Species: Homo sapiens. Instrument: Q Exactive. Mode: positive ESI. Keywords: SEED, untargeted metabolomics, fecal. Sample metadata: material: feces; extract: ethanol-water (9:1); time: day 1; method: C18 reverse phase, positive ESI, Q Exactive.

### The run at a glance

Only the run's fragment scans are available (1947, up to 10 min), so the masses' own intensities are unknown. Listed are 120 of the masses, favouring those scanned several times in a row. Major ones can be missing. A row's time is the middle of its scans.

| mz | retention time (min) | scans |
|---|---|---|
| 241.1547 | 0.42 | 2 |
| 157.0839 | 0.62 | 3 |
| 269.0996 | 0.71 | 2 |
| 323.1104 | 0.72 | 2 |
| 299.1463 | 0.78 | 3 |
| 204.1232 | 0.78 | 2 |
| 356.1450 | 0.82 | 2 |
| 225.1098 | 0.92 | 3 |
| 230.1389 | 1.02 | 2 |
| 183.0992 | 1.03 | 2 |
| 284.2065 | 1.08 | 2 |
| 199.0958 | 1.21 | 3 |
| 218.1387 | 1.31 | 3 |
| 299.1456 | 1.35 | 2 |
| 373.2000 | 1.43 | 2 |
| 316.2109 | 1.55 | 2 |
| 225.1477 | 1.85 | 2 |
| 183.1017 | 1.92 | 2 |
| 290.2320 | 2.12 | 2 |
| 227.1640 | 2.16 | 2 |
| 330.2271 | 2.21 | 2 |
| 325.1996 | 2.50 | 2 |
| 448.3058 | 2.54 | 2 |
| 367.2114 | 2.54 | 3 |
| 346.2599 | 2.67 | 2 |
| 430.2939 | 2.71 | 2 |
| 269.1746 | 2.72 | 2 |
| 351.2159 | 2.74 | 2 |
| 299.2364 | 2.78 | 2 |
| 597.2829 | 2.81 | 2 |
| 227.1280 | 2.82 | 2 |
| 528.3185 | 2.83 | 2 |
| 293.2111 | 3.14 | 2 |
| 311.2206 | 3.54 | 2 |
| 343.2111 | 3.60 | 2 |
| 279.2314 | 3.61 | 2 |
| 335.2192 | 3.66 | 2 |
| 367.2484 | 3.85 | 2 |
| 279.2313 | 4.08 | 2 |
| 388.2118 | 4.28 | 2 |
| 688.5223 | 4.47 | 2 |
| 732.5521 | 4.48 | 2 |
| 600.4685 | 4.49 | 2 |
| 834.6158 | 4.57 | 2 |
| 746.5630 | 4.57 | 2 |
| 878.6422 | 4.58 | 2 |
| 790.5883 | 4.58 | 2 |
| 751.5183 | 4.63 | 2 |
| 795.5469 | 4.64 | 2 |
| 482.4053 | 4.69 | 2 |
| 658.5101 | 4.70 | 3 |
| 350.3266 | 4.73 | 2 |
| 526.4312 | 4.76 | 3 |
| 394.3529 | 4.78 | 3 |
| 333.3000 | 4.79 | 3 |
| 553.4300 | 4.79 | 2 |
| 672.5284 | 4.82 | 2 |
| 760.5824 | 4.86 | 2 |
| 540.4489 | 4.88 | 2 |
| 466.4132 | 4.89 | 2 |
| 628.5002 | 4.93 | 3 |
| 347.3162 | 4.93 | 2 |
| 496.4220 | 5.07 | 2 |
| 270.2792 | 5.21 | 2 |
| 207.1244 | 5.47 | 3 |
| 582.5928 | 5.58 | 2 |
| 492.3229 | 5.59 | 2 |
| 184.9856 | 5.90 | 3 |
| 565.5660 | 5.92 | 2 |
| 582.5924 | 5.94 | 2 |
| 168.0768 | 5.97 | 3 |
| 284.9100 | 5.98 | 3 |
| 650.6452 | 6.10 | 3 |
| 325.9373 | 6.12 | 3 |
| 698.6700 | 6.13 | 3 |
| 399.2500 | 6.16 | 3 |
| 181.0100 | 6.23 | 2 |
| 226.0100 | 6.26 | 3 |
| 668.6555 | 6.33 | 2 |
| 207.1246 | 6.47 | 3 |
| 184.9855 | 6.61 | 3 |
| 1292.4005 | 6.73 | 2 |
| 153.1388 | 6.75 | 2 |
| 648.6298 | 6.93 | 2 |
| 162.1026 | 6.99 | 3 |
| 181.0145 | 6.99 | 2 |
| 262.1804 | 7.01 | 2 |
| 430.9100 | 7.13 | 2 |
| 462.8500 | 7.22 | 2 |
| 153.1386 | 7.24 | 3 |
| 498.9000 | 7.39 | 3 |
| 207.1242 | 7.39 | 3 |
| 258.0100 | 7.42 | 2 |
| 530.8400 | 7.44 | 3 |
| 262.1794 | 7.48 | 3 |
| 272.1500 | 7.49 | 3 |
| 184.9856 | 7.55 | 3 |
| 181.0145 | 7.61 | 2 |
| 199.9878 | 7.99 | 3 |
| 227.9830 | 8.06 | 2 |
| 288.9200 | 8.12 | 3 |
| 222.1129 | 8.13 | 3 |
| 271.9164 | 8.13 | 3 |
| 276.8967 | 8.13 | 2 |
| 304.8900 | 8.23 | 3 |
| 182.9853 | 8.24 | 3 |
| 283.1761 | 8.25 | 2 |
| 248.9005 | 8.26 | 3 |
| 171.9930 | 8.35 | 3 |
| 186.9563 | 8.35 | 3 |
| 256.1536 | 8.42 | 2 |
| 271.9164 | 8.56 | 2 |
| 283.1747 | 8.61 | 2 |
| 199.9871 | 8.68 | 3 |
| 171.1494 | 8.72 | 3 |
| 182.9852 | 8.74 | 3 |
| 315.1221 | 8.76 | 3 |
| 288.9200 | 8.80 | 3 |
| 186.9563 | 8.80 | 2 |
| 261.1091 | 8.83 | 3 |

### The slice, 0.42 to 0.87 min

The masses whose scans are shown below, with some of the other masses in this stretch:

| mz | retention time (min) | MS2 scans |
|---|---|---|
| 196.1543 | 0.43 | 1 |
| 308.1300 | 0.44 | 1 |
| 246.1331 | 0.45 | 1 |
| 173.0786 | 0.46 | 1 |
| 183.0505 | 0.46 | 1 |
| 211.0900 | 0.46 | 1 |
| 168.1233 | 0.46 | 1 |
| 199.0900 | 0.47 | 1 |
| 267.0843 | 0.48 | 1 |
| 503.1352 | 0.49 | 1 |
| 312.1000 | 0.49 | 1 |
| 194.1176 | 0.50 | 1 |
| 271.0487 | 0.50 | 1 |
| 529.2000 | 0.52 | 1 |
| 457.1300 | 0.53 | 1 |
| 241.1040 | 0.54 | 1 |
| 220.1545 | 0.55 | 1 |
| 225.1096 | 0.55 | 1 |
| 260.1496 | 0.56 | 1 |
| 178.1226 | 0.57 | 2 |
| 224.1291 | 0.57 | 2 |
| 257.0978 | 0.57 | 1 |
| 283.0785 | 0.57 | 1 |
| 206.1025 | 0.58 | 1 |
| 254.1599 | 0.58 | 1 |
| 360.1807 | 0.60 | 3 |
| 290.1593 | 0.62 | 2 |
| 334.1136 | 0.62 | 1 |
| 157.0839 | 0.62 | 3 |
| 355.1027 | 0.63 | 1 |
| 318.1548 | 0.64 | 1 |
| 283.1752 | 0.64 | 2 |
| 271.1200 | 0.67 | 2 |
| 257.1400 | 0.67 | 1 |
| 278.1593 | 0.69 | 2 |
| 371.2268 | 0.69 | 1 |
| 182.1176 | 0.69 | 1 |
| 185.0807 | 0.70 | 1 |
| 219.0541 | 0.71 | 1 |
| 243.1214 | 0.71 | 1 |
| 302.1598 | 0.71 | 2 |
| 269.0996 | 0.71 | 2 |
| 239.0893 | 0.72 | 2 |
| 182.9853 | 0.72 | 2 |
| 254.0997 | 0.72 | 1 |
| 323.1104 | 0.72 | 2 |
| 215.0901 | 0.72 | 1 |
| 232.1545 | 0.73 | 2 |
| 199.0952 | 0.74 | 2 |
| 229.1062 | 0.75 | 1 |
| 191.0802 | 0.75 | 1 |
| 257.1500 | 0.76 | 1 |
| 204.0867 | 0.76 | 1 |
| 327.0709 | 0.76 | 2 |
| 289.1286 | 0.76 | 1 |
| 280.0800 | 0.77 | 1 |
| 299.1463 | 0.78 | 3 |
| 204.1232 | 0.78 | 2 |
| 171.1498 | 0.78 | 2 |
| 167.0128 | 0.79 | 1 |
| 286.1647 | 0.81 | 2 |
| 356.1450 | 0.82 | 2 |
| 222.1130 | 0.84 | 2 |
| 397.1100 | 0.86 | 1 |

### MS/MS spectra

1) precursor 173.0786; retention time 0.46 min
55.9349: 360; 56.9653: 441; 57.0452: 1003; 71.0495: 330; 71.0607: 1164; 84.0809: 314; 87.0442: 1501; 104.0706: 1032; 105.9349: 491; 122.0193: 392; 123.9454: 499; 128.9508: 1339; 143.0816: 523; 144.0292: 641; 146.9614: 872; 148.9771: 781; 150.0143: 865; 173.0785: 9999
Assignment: The ion at 87.0442 would be the monomer if this is a proton-bound dimer. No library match. Formula: undetermined. Fragments with one fitting formula: 143.0816 C6H11N2O2+, 104.0706 C4H10NO2+, 71.0607 C3H7N2+, 57.0452 C2H5N2+.

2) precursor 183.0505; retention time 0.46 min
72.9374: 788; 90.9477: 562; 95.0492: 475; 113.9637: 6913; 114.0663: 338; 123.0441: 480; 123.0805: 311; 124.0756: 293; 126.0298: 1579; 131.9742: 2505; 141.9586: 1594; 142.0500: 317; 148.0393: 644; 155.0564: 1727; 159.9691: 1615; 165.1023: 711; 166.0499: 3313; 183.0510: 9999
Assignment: Ion formula probably C6H7N4O3+.

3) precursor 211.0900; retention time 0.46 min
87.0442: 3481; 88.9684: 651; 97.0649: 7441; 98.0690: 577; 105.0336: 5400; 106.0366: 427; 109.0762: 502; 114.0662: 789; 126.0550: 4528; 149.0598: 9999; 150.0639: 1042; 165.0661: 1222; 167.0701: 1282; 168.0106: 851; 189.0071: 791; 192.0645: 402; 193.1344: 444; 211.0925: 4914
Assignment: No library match. Formula: undetermined. Fragments with one fitting formula: 114.0662 C4H8N3O+, 109.0762 C6H9N2+, 97.0649 C6H9O+.

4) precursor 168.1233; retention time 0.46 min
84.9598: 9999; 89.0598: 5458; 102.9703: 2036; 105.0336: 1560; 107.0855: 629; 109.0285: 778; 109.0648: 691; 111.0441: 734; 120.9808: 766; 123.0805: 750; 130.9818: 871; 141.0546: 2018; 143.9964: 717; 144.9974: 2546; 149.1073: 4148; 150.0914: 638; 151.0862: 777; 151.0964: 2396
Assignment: The ion is C6H18NO4+. Some main peaks are unassigned, so the spectrum may be mixed.

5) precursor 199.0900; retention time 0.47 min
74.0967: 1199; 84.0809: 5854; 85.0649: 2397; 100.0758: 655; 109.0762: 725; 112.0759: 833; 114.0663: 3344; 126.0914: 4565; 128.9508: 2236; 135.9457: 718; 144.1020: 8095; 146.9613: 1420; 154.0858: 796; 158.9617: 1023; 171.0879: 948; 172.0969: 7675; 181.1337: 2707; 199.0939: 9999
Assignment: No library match. Formula: undetermined. Fragments with one fitting formula: 112.0759 C6H10NO+, 109.0762 C6H9N2+, 100.0758 C5H10NO+, 85.0649 C5H9O+, 84.0809 C5H10N+, 74.0967 C4H12N+.

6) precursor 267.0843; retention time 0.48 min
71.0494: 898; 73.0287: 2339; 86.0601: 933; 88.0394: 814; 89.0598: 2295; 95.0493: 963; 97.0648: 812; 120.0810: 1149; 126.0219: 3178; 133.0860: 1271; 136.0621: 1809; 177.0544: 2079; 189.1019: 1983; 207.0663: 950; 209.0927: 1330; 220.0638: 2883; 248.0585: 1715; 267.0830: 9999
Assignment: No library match. Formula: undetermined. Fragments with one fitting formula: 133.0860 C6H13O3+, 120.0810 C8H10N+, 95.0493 C6H7O+, 89.0598 C4H9O2+, 88.0394 C3H6NO2+, 86.0601 C4H8NO+, 73.0287 C3H5O2+, 71.0494 C4H7O+.

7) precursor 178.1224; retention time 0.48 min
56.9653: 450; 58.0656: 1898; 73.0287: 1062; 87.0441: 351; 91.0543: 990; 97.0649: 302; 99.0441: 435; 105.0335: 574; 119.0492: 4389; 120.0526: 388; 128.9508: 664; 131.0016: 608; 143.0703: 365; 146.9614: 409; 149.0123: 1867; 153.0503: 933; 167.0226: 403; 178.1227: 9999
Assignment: Ion C11H16NO+, likely [M]+ of C11H16NO; structure open.
Ranked candidates for C11H16NO [M]+:
- 0.50 trimethyl(phenacyl)azanium, C[N+](C)(C)CC(=O)c1ccccc1
- 0.50 other
Assigned peaks:
- 178.1227: precursor
- 119.0492: C8H7O+ (C3H9N lost)
- 105.0335: C7H5O+ (C4H11N lost)
- 97.0649: C6H9O+ (C5H7N lost)
- 91.0543: C7H7+ (C4H9NO lost)
- 58.0656: C3H8N+

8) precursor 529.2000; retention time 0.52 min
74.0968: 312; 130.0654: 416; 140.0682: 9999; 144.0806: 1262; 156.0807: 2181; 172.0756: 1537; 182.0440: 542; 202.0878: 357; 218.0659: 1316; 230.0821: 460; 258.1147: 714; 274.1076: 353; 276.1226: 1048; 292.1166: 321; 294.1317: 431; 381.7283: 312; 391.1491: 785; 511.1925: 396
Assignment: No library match. Ranked ion formulas (unconfirmed): C21H34N2NaO12+ 0.09. Fragments with one fitting formula: 156.0807 C11H10N+, 144.0806 C10H10N+.

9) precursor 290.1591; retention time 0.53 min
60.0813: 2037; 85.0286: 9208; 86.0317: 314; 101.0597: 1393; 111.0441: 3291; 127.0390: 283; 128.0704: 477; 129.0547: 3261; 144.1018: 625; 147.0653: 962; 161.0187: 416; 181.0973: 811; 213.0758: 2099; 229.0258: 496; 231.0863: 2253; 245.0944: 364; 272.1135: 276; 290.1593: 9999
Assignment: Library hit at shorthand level: CAR 6:1;O2 | C13H23NO6 | [M+H]+. The places of the oxygens and of any double bond are not determined.
Assigned peaks:
- 290.1593: precursor
- 231.0863: C10H15O6+ (C3H9N lost)
- 213.0758: C10H13O5+
- 144.1018: C7H14NO2+
- 129.0547: C6H9O3+
- 111.0441: C6H7O2+
- 101.0597: C5H9O2+
- 85.0286: C4H5O2+
- 60.0813: C3H10N+

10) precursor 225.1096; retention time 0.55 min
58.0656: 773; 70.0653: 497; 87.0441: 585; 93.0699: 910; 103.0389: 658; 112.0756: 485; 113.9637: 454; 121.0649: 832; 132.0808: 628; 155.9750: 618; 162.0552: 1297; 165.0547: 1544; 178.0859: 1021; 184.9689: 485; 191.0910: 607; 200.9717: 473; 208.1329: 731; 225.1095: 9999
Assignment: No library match. Formula: undetermined. Fragments with one fitting formula: 132.0808 C9H10N+, 103.0389 C4H7O3+, 87.0441 C4H7O2+, 70.0653 C4H8N+, 58.0656 C3H8N+.

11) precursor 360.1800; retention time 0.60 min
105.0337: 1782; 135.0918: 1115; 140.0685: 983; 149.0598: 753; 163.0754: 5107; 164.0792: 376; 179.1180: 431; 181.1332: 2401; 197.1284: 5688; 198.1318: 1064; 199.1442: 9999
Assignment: The ion is C20H26NO5+. A better scan would help confirm this. Some main peaks are unassigned, so the spectrum may be mixed.

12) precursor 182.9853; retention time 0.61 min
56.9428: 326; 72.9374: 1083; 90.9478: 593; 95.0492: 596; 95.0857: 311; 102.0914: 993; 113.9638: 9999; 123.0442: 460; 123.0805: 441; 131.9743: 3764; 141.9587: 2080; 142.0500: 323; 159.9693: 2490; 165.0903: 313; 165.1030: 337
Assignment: Likely inorganic or metal-containing ion.

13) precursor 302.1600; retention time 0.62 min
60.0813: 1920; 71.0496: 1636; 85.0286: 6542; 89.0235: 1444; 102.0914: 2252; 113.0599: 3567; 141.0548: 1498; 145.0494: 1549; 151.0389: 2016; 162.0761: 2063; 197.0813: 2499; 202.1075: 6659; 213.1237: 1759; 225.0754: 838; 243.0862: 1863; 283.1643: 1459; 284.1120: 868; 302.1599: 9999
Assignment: CAR 7:2;O2, C14H23NO6, [M+H]+; acylcarnitine by its class-specific fragments.
Assigned peaks:
- 302.1599: precursor
- 243.0862: C11H15O6+ (C3H9N lost)
- 225.0754: C11H13O5+
- 202.1075: C9H16NO4+
- 197.0813: C10H13O4+
- 162.0761: C6H12NO4+
- 151.0389: C8H7O3+
- 145.0494: C6H9O4+
- 141.0548: C7H9O3+
- 113.0599: C6H9O2+
- 102.0914: C5H12NO+
- 89.0235: C3H5O3+
- 85.0286: C4H5O2+
- 71.0496: C4H7O+
- 60.0813: C3H10N+

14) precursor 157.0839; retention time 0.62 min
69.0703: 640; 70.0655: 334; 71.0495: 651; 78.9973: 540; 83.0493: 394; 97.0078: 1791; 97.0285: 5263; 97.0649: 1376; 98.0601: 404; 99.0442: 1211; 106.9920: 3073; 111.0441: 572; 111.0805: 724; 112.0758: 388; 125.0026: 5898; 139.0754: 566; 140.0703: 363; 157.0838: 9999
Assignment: Ion formula probably C6H14NaO3+. Some main peaks are unassigned, so the spectrum may be mixed.

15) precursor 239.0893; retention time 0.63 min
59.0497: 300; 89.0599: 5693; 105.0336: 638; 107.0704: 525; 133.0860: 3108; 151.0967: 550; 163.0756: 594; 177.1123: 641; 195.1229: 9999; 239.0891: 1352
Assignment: Ion formula probably C10H16NaO5+. A better scan would help confirm this.

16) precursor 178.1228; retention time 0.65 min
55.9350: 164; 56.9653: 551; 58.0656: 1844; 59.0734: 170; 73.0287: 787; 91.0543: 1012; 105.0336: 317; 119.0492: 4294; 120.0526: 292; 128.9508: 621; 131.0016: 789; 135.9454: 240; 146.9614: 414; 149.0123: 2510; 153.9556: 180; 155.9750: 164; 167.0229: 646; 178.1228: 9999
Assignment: Ion C11H16NO+, likely [M]+ of C11H16NO; structure open.
Ranked candidates for C11H16NO [M]+:
- 0.51 trimethyl(phenacyl)azanium, C[N+](C)(C)CC(=O)c1ccccc1
- 0.49 other
Assigned peaks:
- 178.1228: precursor
- 119.0492: C8H7O+ (C3H9N lost)
- 105.0336: C7H5O+ (C4H11N lost)
- 91.0543: C7H7+ (C4H9NO lost)
- 58.0656: C3H8N+

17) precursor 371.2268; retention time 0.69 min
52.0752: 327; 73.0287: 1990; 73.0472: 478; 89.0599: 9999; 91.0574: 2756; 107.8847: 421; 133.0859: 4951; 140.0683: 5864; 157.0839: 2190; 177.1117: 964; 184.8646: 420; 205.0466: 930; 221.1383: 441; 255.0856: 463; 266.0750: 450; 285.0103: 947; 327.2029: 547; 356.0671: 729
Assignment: [M+H]+ of C16H34O9, probably Octaethylene glycol, OCCOCCOCCOCCOCCOCCOCCOCCO. A better scan would help confirm this.
Ranked candidates for C16H34O9 [M+H]+:
- 0.82 Octaethylene glycol, OCCOCCOCCOCCOCCOCCOCCOCCO
- 0.18 other
Assigned peaks:
- 327.2029: C14H31O8+ (C2H4O lost)
- 221.1383: C10H21O5+ (piece *CCOCCOCCOCCOCCO)
- 177.1117: C8H17O4+ (piece *CCOCCOCCOCCO)
- 133.0859: C6H13O3+ (piece *CCOCCOCCO)
- 89.0599: C4H9O2+ (piece *CCOCCO)
- 73.0287: C3H5O2+

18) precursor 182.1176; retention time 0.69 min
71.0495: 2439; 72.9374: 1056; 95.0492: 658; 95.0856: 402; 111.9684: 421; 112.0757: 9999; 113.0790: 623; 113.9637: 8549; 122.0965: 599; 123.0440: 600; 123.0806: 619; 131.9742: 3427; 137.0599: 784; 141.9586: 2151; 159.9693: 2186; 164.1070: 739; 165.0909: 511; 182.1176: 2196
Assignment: Ion C10H16NO2+, likely [M+H]+ of C10H15NO2; structure open. Some main peaks are unassigned, so the spectrum may be mixed.

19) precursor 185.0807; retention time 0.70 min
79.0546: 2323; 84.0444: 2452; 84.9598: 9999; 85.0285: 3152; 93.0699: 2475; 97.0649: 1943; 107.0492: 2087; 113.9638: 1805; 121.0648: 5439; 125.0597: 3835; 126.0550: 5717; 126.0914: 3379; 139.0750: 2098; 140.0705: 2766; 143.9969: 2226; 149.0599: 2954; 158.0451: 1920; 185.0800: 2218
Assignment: Ion C9H13O4+, likely [M+H]+ of C9H12O4; structure open.

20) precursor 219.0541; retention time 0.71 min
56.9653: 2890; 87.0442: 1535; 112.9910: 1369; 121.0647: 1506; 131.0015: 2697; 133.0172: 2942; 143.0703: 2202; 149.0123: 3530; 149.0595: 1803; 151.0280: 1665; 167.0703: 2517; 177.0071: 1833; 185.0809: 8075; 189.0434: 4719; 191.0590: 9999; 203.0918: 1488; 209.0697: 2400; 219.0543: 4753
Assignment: Probably not a sample metabolite as such: calcium adduct ion, CaC7H15O5+. A better scan would help confirm this.

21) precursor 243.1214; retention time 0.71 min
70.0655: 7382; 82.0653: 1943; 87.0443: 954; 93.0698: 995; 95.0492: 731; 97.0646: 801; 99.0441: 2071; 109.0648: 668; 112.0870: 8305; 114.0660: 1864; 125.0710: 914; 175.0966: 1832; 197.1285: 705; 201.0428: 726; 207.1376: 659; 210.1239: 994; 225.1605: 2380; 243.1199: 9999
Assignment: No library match. Formula: undetermined. Fragments with one fitting formula: 114.0660 C4H8N3O+, 112.0870 C5H10N3+, 99.0441 C5H7O2+, 95.0492 C6H7O+, 93.0698 C7H9+, 87.0443 C4H7O2+, 82.0653 C5H8N+, 70.0655 C4H8N+.

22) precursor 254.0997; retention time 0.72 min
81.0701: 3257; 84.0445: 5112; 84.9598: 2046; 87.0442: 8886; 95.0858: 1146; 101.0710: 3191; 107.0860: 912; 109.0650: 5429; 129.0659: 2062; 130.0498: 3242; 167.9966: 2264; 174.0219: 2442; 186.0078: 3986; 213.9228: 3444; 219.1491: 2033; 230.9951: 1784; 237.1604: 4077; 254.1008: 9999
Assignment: Ion formula probably C10H17NNaO5+. Another ion of the same compound would help confirm this.

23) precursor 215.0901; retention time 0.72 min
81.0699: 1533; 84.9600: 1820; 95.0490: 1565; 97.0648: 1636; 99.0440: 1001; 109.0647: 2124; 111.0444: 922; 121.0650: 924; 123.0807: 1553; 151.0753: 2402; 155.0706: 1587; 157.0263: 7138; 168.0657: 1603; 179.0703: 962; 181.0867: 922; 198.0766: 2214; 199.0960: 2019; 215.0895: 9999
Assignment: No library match. Formula: undetermined. Precursor loses 2 H2O to 179.0703, CH2O2 + H2O to 151.0753. Fragments with one fitting formula: 168.0657 C8H10NO3+, 155.0706 C8H11O3+, 123.0807 C8H11O+, 121.0650 C8H9O+, 111.0444 C6H7O2+, 81.0699 C6H9+.

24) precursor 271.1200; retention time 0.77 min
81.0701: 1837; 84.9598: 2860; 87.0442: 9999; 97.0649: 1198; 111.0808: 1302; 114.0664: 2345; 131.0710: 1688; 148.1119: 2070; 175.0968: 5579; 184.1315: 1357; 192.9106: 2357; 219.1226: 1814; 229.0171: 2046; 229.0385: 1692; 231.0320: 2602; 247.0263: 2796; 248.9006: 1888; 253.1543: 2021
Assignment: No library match. Formula: undetermined. Fragments with one fitting formula: 148.1119 C10H14N+, 131.0710 C6H11O3+, 111.0808 C7H11O+, 97.0649 C6H9O+, 87.0442 C4H7O2+, 81.0701 C6H9+.

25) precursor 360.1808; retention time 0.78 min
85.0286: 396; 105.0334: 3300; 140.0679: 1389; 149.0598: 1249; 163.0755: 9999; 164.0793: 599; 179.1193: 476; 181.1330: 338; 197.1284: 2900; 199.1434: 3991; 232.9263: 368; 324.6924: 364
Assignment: Tentatively Di(propylene glycol) dibenzoate, CC(COCC(C)OC(=O)c1ccccc1)OC(=O)c1ccccc1 or a related isomer (C20H22O5, [M+NH4]+).
Ranked candidates for C20H22O5 [M+NH4]+:
- 0.33 Di(propylene glycol) dibenzoate, CC(COCC(C)OC(=O)c1ccccc1)OC(=O)c1ccccc1
- 0.11 2-(2-benzoyloxypropoxy)propyl benzoate, CC(COC(=O)c1ccccc1)OCC(C)OC(=O)c1ccccc1
- 0.08 3-(3-benzoyloxypropoxy)propyl benzoate, O=C(OCCCOCCCOC(=O)c1ccccc1)c1ccccc1
- 0.06 2-(1-benzoyloxypropan-2-yloxy)propyl benzoate, CC(COC(=O)c1ccccc1)OC(C)COC(=O)c1ccccc1
- 0.42 other
Assigned peaks:
- 163.0755: C10H11O2+
- 149.0598: C9H9O2+
- 105.0334: C7H5O+

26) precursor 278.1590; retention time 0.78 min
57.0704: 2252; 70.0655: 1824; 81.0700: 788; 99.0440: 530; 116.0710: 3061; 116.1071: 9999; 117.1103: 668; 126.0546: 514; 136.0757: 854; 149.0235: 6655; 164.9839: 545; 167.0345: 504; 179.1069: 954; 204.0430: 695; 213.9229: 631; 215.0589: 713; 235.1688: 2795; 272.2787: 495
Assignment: Ion formula probably C12H24NO6+. A better scan would help confirm this.
Assigned peaks:
- 179.1069: C11H15O2+
- 149.0235: C8H5O3+
- 99.0440: C5H7O2+
- 81.0700: C6H9+
- 57.0704: C4H9+

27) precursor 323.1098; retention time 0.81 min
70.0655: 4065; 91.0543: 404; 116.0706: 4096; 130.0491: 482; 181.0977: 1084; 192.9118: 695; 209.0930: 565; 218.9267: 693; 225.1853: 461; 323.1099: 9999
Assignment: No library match. Formula: undetermined. Fragments with one fitting formula: 116.0706 C5H10NO2+, 91.0543 C7H7+, 70.0655 C4H8N+.

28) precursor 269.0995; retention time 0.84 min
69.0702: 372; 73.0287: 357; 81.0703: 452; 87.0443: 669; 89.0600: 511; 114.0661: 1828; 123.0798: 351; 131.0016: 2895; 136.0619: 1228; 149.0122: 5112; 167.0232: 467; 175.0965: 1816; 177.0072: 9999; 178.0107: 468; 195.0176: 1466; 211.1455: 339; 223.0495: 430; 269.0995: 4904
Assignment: Ion formula probably C11H18NaO6+. Another ion of the same compound would help confirm this. Some main peaks are unassigned, so the spectrum may be mixed.

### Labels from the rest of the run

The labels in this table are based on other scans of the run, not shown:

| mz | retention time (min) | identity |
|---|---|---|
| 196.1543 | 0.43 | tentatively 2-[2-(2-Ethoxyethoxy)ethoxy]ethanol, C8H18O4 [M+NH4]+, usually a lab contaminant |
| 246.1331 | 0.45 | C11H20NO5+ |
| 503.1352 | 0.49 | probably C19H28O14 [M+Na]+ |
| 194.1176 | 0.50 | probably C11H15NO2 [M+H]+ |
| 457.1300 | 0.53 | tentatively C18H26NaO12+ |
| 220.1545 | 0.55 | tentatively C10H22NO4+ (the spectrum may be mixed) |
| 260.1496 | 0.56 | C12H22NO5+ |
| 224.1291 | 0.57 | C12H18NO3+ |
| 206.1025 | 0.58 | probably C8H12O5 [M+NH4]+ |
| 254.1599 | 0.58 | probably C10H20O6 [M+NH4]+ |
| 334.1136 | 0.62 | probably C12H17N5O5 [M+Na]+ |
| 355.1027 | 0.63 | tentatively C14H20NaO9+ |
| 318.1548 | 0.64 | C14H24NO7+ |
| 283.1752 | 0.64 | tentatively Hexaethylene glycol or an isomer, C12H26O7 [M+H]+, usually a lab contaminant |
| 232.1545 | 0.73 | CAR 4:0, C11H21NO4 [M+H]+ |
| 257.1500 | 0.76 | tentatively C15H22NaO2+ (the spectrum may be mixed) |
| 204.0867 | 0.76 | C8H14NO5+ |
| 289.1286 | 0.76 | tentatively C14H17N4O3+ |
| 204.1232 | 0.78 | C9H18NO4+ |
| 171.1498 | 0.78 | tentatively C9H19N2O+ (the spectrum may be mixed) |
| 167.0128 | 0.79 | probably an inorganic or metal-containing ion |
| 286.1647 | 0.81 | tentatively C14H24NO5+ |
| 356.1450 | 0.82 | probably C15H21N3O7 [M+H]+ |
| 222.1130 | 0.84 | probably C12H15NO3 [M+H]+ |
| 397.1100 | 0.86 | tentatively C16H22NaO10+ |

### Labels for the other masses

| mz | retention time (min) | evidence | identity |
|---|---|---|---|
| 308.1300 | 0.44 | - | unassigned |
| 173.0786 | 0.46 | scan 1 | unassigned |
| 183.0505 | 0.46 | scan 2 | tentatively C6H7N4O3+ |
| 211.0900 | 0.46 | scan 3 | unassigned |
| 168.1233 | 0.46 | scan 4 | probably C6H18NO4+ (the spectrum may be mixed) |
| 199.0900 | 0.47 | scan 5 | unassigned |
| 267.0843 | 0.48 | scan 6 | unassigned |
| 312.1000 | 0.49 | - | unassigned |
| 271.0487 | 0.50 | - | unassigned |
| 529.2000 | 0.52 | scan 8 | unassigned |
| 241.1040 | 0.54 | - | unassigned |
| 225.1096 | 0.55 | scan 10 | unassigned |
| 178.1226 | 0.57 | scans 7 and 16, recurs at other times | probably C11H16NO [M]+ (perhaps background, or a peak's tail) |
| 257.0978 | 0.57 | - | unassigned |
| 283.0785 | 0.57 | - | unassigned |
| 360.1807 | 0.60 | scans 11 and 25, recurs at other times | tentatively Di(propylene glycol) dibenzoate or an isomer, C20H22O5 [M+NH4]+, usually a lab contaminant (perhaps background, or a peak's tail) |
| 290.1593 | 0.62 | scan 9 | putatively CAR 6:1;O2, C13H23NO6 [M+H]+ |
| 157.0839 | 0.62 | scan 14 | tentatively C6H14NaO3+ (the spectrum may be mixed) |
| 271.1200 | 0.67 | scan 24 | unassigned |
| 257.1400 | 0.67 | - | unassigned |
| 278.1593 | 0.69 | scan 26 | tentatively C12H24NO6+ |
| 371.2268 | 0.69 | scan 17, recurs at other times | likely Octaethylene glycol, C16H34O9 [M+H]+, usually a lab contaminant (perhaps background, or a peak's tail) |
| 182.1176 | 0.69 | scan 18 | probably C10H15NO2 [M+H]+ (the spectrum may be mixed) |
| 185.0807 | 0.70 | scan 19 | probably C9H12O4 [M+H]+ |
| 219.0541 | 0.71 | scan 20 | probably a calcium adduct ion |
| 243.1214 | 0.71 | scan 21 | unassigned |
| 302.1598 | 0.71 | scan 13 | CAR 7:2;O2, C14H23NO6 [M+H]+ |
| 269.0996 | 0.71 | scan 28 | tentatively C11H18NaO6+ (the spectrum may be mixed) |
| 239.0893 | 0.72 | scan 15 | tentatively C10H16NaO5+ |
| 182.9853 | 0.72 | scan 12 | probably an inorganic or metal-containing ion |
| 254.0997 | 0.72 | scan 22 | tentatively C10H17NNaO5+ |
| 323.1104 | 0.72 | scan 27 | unassigned |
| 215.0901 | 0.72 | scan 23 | unassigned |
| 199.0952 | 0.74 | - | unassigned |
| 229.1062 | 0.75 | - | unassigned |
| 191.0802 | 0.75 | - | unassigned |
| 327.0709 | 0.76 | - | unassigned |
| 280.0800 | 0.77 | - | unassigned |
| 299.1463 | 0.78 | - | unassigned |